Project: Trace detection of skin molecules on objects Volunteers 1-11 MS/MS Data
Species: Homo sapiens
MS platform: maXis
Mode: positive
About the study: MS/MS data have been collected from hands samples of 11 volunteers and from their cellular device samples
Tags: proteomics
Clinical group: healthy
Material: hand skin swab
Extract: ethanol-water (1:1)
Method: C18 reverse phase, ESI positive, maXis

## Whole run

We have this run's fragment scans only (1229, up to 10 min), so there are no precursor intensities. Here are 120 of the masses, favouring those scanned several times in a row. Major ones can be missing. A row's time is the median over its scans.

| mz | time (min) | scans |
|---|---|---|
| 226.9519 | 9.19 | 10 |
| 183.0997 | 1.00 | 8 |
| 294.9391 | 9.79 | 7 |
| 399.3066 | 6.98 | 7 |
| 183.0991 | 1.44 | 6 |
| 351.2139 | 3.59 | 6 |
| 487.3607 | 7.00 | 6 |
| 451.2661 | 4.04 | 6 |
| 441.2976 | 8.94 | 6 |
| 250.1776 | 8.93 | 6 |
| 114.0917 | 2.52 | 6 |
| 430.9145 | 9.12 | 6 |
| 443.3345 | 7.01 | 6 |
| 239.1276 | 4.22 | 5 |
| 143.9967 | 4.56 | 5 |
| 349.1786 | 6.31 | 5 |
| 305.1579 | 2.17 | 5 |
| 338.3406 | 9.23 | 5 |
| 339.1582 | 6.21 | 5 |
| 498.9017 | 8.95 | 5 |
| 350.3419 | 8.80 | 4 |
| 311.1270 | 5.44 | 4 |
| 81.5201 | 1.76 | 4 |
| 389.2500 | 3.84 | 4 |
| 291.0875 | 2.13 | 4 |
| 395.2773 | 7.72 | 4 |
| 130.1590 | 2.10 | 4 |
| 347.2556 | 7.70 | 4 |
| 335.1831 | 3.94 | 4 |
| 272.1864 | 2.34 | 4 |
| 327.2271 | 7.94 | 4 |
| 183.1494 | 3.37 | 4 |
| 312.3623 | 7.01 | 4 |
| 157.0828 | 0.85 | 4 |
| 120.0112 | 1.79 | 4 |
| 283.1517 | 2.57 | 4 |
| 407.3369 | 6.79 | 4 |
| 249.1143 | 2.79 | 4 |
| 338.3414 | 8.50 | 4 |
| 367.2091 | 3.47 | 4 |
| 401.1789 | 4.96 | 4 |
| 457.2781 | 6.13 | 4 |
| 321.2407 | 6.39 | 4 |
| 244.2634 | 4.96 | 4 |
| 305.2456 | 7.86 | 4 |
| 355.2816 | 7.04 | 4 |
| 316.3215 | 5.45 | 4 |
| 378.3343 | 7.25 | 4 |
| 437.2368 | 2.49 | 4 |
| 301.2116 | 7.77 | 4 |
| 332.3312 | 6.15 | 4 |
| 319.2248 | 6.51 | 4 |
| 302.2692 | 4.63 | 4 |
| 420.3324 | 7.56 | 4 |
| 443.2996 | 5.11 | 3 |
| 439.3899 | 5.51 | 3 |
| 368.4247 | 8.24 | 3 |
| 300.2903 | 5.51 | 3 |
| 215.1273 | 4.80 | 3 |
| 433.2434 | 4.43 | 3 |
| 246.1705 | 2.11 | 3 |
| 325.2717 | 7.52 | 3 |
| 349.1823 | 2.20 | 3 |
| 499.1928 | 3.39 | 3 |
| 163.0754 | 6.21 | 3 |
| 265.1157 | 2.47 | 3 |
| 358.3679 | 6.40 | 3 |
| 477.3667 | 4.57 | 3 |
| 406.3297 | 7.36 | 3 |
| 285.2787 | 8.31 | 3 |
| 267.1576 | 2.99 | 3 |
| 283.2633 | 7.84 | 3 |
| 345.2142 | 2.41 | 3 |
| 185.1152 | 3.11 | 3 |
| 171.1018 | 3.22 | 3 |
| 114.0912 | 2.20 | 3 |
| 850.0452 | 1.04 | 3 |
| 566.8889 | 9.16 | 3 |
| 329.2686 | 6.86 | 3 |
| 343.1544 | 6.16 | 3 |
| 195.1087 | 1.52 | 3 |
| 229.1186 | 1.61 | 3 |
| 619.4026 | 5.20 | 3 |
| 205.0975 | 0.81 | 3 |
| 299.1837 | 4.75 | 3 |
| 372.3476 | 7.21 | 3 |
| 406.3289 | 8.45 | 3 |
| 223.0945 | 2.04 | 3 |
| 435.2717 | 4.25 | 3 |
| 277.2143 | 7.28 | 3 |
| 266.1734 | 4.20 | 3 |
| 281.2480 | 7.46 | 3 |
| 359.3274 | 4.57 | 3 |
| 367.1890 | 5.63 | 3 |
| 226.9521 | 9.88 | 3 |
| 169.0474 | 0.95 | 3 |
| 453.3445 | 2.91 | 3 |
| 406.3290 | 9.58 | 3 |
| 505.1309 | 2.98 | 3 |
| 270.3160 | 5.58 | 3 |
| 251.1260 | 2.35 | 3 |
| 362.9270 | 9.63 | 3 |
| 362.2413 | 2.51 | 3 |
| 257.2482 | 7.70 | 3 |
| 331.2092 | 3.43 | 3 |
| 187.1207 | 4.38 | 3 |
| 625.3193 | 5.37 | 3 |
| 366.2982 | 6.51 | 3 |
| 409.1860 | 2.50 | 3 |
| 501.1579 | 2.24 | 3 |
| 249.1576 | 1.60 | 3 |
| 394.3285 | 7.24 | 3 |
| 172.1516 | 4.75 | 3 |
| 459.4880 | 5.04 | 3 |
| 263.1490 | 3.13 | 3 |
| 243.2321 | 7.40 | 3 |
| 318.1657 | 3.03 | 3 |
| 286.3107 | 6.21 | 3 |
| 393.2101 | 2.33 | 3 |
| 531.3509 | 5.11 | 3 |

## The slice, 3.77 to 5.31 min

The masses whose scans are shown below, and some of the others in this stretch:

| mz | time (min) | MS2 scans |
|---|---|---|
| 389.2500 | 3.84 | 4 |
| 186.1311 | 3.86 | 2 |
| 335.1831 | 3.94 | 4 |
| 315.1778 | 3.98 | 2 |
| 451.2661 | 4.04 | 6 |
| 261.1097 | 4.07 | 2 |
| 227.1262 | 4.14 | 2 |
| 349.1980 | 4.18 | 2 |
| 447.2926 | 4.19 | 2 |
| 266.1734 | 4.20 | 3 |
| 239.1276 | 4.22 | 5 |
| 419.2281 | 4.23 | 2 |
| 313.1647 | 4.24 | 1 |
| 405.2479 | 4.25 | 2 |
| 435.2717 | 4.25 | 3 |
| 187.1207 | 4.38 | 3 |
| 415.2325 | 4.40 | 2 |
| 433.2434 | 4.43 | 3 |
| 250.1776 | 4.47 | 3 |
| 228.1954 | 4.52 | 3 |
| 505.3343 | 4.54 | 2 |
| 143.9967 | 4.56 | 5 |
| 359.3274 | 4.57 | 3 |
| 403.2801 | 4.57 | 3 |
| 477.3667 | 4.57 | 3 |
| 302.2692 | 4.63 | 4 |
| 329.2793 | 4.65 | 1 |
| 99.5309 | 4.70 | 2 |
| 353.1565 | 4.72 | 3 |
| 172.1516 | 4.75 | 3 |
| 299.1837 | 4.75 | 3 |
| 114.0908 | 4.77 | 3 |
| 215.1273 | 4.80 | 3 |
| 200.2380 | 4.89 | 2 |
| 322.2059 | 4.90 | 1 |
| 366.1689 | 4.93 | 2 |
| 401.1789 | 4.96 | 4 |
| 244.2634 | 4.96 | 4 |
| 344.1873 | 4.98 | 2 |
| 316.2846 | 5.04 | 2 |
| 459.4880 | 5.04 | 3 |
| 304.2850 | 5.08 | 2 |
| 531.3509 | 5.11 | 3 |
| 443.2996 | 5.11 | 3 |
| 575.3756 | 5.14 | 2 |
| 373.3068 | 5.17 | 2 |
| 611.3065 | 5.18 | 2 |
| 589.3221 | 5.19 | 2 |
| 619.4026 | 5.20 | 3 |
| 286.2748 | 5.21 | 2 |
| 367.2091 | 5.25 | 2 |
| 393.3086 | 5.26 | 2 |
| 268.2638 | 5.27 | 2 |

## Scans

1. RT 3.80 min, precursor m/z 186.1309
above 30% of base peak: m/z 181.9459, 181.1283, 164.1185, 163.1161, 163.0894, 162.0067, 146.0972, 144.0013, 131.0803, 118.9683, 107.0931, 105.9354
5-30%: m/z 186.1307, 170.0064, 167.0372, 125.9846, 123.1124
No confident formula. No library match.

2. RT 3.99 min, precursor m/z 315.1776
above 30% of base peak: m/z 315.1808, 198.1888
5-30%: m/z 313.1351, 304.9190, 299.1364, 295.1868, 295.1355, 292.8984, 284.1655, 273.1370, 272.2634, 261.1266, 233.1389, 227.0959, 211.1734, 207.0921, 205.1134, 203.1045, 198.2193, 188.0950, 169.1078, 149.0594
Small ions: 169.1078 C7H13N4O+. No confident formula. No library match.

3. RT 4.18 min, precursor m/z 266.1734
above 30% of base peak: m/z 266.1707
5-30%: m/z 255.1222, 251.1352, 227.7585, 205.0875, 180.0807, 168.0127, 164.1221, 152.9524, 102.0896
Tentative composition C13H25NNaO3+. This ion alone may not settle the call. Much of the strong signal is not assigned to this ion.

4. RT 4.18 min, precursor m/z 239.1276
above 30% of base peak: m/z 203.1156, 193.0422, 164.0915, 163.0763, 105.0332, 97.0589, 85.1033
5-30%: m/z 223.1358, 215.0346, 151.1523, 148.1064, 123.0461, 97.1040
Tentative composition C11H20NaO4+. This ion alone may not settle the call.

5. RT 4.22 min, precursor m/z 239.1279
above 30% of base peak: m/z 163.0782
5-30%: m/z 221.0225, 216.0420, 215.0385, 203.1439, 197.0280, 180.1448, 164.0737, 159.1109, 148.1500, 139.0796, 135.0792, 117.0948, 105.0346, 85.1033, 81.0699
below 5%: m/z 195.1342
Tentative composition C11H20NaO4+. This ion alone may not settle the call. Much of the strong signal is not assigned to this ion.

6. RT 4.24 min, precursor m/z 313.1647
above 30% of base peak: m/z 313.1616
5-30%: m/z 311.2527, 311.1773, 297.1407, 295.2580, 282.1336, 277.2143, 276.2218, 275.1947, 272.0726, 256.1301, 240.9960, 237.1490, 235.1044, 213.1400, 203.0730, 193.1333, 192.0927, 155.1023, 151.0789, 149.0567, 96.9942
Tentative composition C14H26NaO6+. The call may need more than this one scan. Much of the strong signal is not assigned to this ion.

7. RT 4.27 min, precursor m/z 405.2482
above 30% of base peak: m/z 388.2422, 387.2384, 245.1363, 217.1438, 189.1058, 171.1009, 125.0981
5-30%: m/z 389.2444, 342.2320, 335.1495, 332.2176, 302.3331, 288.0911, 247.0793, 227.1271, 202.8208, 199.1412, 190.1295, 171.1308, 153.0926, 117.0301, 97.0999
Tentative composition C21H35F2O5+. A better scan would help confirm this. Much of the strong signal is not assigned to this ion.

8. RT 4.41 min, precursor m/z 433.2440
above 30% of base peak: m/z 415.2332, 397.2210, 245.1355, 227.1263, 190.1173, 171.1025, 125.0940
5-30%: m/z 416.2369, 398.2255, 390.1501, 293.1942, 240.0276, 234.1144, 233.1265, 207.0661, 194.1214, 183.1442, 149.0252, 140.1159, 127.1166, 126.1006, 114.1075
The ion is C21H37O9+. A better scan would help confirm this. Much of the strong signal is not assigned to this ion.

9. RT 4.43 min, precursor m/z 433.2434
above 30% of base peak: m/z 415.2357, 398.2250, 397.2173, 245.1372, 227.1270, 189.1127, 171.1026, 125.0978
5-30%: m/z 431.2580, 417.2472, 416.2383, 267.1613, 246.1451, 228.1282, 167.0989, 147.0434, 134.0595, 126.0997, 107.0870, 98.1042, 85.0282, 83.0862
Tentative composition C21H37O9+.
Assigned peaks: m/z 245.1372 C12H21O5+; m/z 227.1270 C12H19O4+; m/z 189.1127 C9H17O4+; m/z 171.1026 C9H15O3+; m/z 147.0434 C9H7O2+; m/z 85.0282 C4H5O2+; m/z 83.0862 C6H11+

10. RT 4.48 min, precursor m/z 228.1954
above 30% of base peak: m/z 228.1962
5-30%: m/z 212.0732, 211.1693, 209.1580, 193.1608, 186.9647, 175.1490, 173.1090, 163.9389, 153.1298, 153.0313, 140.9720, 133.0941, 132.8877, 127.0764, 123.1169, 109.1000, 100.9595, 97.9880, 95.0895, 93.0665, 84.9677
Small ions: 127.0764 C7H11O2+, 123.1169 C9H15+. No confident formula. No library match.

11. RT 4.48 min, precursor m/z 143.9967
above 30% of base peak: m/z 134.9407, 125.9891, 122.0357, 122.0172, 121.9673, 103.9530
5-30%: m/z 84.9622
Reads as inorganic or metal-containing ion. A better scan would help confirm this.

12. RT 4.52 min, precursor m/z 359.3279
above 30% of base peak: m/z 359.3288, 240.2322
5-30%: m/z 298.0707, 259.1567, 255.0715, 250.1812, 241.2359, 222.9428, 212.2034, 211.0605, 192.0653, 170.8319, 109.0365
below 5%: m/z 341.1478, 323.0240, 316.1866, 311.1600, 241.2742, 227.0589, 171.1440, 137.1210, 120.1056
Tentative composition C20H43N2O3+. A better scan would help confirm this.
Structure candidates for C20H43N2O3 [M]+, most likely first: CCCCCCCCCCCC(=O)NCCC[N+](C)(C)CC(O)CO (45%); none of these (55%)
Assigned peaks: m/z 359.3288 C20H43N2O3+ (precursor); m/z 240.2322 C15H30NO+

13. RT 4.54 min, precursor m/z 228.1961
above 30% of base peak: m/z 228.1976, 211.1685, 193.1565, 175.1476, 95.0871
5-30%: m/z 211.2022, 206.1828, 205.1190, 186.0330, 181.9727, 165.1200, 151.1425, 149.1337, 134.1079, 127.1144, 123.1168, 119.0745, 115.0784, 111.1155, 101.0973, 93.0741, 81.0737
Mass differences fit NH3 to 211.1685, H2O + NH3 to 193.1565. Small ions: 123.1168 C9H15+. No confident formula. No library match.

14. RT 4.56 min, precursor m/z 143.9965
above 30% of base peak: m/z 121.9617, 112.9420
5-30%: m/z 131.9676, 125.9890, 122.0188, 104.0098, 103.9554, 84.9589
Reads as inorganic or metal-containing ion.

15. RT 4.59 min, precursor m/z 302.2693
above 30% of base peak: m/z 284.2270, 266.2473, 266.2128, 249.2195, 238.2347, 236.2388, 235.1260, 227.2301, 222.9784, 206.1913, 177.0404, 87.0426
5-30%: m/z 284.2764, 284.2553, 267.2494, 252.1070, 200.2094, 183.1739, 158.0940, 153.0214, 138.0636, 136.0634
Mass differences fit H2O to 284.2553. No confident formula. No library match.

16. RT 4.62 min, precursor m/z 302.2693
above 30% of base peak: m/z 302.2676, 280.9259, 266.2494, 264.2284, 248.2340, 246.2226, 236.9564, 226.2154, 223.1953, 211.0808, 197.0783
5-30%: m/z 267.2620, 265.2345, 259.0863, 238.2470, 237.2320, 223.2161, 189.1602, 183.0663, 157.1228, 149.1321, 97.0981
Mass differences fit 3 H2O to 248.2340. Small ions: 157.1228 C9H17O2+. No confident formula. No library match.

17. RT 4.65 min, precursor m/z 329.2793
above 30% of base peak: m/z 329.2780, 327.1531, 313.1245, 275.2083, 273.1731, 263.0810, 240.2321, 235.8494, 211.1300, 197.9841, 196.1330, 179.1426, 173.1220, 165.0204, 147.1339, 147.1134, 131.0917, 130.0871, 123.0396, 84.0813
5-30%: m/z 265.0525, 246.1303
Small ions: 130.0871 C6H12NO2+, 84.0813 C5H10N+. Possible markers: 84.0813 (lysine or pipecolate immonium). No confident formula. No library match.

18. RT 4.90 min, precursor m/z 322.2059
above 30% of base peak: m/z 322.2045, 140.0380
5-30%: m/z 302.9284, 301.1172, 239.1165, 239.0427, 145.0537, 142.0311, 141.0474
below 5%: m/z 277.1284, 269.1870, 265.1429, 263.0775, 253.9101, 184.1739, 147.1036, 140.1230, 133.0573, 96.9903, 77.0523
Tentative composition C15H32NO4S+. This ion alone may not settle the call.
Assigned peaks: m/z 322.2045 C15H32NO4S+ (precursor); m/z 142.0311 C6H8NOS+; m/z 140.0380 C3H10NO3S+

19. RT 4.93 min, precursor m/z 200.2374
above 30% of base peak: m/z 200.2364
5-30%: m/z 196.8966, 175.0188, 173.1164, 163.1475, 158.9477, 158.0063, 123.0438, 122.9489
Tentative composition C13H30N+. A better scan would help confirm this.

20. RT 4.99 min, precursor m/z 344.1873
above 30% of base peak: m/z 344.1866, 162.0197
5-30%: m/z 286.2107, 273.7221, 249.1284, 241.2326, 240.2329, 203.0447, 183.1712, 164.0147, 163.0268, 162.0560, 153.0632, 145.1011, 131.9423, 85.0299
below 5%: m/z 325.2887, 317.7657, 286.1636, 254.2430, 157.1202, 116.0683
Tentatively 2-[dodecanoyl(methyl)amino]ethanesulfonic acid, CCCCCCCCCCCC(=O)N(C)CCS(=O)(=O)O or a related isomer (C15H31NO4S, [M+Na]+). A better scan would help confirm this.
Assigned peaks: m/z 344.1866 C15H31NNaO4S+ (precursor); m/z 240.2329 C15H30NO+; m/z 162.0197 C3H9NNaO3S+; m/z 145.1011 C11H13+

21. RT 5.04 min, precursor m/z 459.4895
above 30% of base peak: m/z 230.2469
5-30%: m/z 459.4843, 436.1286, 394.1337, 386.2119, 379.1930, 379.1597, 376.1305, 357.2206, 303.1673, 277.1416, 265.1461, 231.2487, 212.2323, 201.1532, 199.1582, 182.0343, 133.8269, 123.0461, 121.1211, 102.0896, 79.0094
Tentative composition C28H63N2O2+. A better scan would help confirm this.

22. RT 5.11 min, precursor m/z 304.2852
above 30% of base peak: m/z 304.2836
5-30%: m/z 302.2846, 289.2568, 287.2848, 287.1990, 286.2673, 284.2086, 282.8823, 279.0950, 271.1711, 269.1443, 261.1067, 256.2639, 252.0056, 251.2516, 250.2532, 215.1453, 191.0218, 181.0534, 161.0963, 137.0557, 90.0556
Tentative composition C17H38NO3+. A better scan would help confirm this. Much of the strong signal is not assigned to this ion.

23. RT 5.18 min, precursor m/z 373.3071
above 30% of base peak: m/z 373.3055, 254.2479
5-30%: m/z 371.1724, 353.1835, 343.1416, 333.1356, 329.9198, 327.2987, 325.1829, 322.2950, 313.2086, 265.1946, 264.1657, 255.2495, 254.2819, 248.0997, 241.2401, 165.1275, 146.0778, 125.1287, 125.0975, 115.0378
Formula candidates: C20H41N2O4+ 0.17. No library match.

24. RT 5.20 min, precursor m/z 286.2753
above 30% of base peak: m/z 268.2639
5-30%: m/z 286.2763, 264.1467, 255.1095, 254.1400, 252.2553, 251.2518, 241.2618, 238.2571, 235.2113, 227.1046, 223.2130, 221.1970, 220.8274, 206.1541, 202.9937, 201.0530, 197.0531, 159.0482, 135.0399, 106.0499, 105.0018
Tentative composition C17H36NO2+. Much of the strong signal is not assigned to this ion.

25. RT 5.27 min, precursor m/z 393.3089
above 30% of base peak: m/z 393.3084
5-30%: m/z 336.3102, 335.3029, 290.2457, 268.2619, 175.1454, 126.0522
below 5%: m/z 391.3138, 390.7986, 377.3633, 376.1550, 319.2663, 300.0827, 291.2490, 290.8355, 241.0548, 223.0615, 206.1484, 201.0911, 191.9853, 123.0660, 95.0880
Tentative composition C21H42N2NaO3+. A better scan would help confirm this.

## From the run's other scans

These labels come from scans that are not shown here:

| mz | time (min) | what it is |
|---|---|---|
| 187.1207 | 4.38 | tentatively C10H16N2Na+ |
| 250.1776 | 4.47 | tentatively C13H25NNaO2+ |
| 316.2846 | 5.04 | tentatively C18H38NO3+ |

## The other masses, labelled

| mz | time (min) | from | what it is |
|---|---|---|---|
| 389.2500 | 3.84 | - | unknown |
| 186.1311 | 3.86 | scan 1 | unknown |
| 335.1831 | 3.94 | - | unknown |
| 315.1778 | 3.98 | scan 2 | unknown |
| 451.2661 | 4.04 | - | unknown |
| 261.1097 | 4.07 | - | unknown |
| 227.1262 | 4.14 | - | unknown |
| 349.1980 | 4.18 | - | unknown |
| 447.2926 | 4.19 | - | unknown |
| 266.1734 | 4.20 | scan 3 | tentatively C13H25NNaO3+ (the spectrum may be mixed) |
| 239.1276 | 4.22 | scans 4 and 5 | tentatively C11H20NaO4+ |
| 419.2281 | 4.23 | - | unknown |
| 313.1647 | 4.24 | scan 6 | tentatively C14H26NaO6+ (the spectrum may be mixed) |
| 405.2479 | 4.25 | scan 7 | tentatively C21H35F2O5+ (the spectrum may be mixed) |
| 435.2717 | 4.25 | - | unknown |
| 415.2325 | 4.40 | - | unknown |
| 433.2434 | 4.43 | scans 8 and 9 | probably C21H37O9+ (the spectrum may be mixed) |
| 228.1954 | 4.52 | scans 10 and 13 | unknown |
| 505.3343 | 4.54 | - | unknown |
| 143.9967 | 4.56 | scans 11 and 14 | probably an inorganic or metal-containing ion |
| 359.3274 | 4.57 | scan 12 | tentatively C20H43N2O3+ |
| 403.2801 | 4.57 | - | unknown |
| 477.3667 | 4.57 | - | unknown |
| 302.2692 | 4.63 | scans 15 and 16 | unknown |
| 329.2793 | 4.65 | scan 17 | unknown |
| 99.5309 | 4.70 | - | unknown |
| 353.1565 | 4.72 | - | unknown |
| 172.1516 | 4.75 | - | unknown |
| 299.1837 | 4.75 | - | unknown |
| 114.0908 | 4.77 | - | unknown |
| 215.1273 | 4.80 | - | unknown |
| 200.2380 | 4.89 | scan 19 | tentatively C13H30N+ |
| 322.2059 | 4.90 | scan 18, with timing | probably [M+H]+ of the molecule that gives 344.1873 (C15H31NO4S), usually a lab contaminant |
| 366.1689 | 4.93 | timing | probably [M+2Na-H]+ of the molecule that gives 344.1873 (C15H31NO4S), usually a lab contaminant |
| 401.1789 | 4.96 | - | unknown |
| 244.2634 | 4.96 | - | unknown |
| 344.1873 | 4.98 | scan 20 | tentatively 2-[dodecanoyl(methyl)amino]ethanesulfonic acid or an isomer, C15H31NO4S [M+Na]+, usually a lab contaminant |
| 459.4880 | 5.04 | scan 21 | tentatively C28H63N2O2+ |
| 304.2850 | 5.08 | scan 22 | tentatively C17H38NO3+ (the spectrum may be mixed) |
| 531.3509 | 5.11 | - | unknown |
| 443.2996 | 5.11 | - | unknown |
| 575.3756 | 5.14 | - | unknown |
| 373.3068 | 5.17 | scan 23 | unknown |
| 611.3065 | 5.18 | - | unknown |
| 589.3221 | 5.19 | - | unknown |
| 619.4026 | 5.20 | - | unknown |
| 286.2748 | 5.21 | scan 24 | tentatively C17H36NO2+ (the spectrum may be mixed) |
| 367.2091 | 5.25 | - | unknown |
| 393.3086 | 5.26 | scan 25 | tentatively C21H42N2NaO3+ |
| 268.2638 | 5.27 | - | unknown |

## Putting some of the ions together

- At 4.98 min, 3 masses probably come from one molecule, tentatively 2-[dodecanoyl(methyl)amino]ethanesulfonic acid or an isomer (C15H31NO4S), usually a lab contaminant: 344.1873 [M+Na]+, 322.2059 [M+H]+ and 366.1689 [M+2Na-H]+.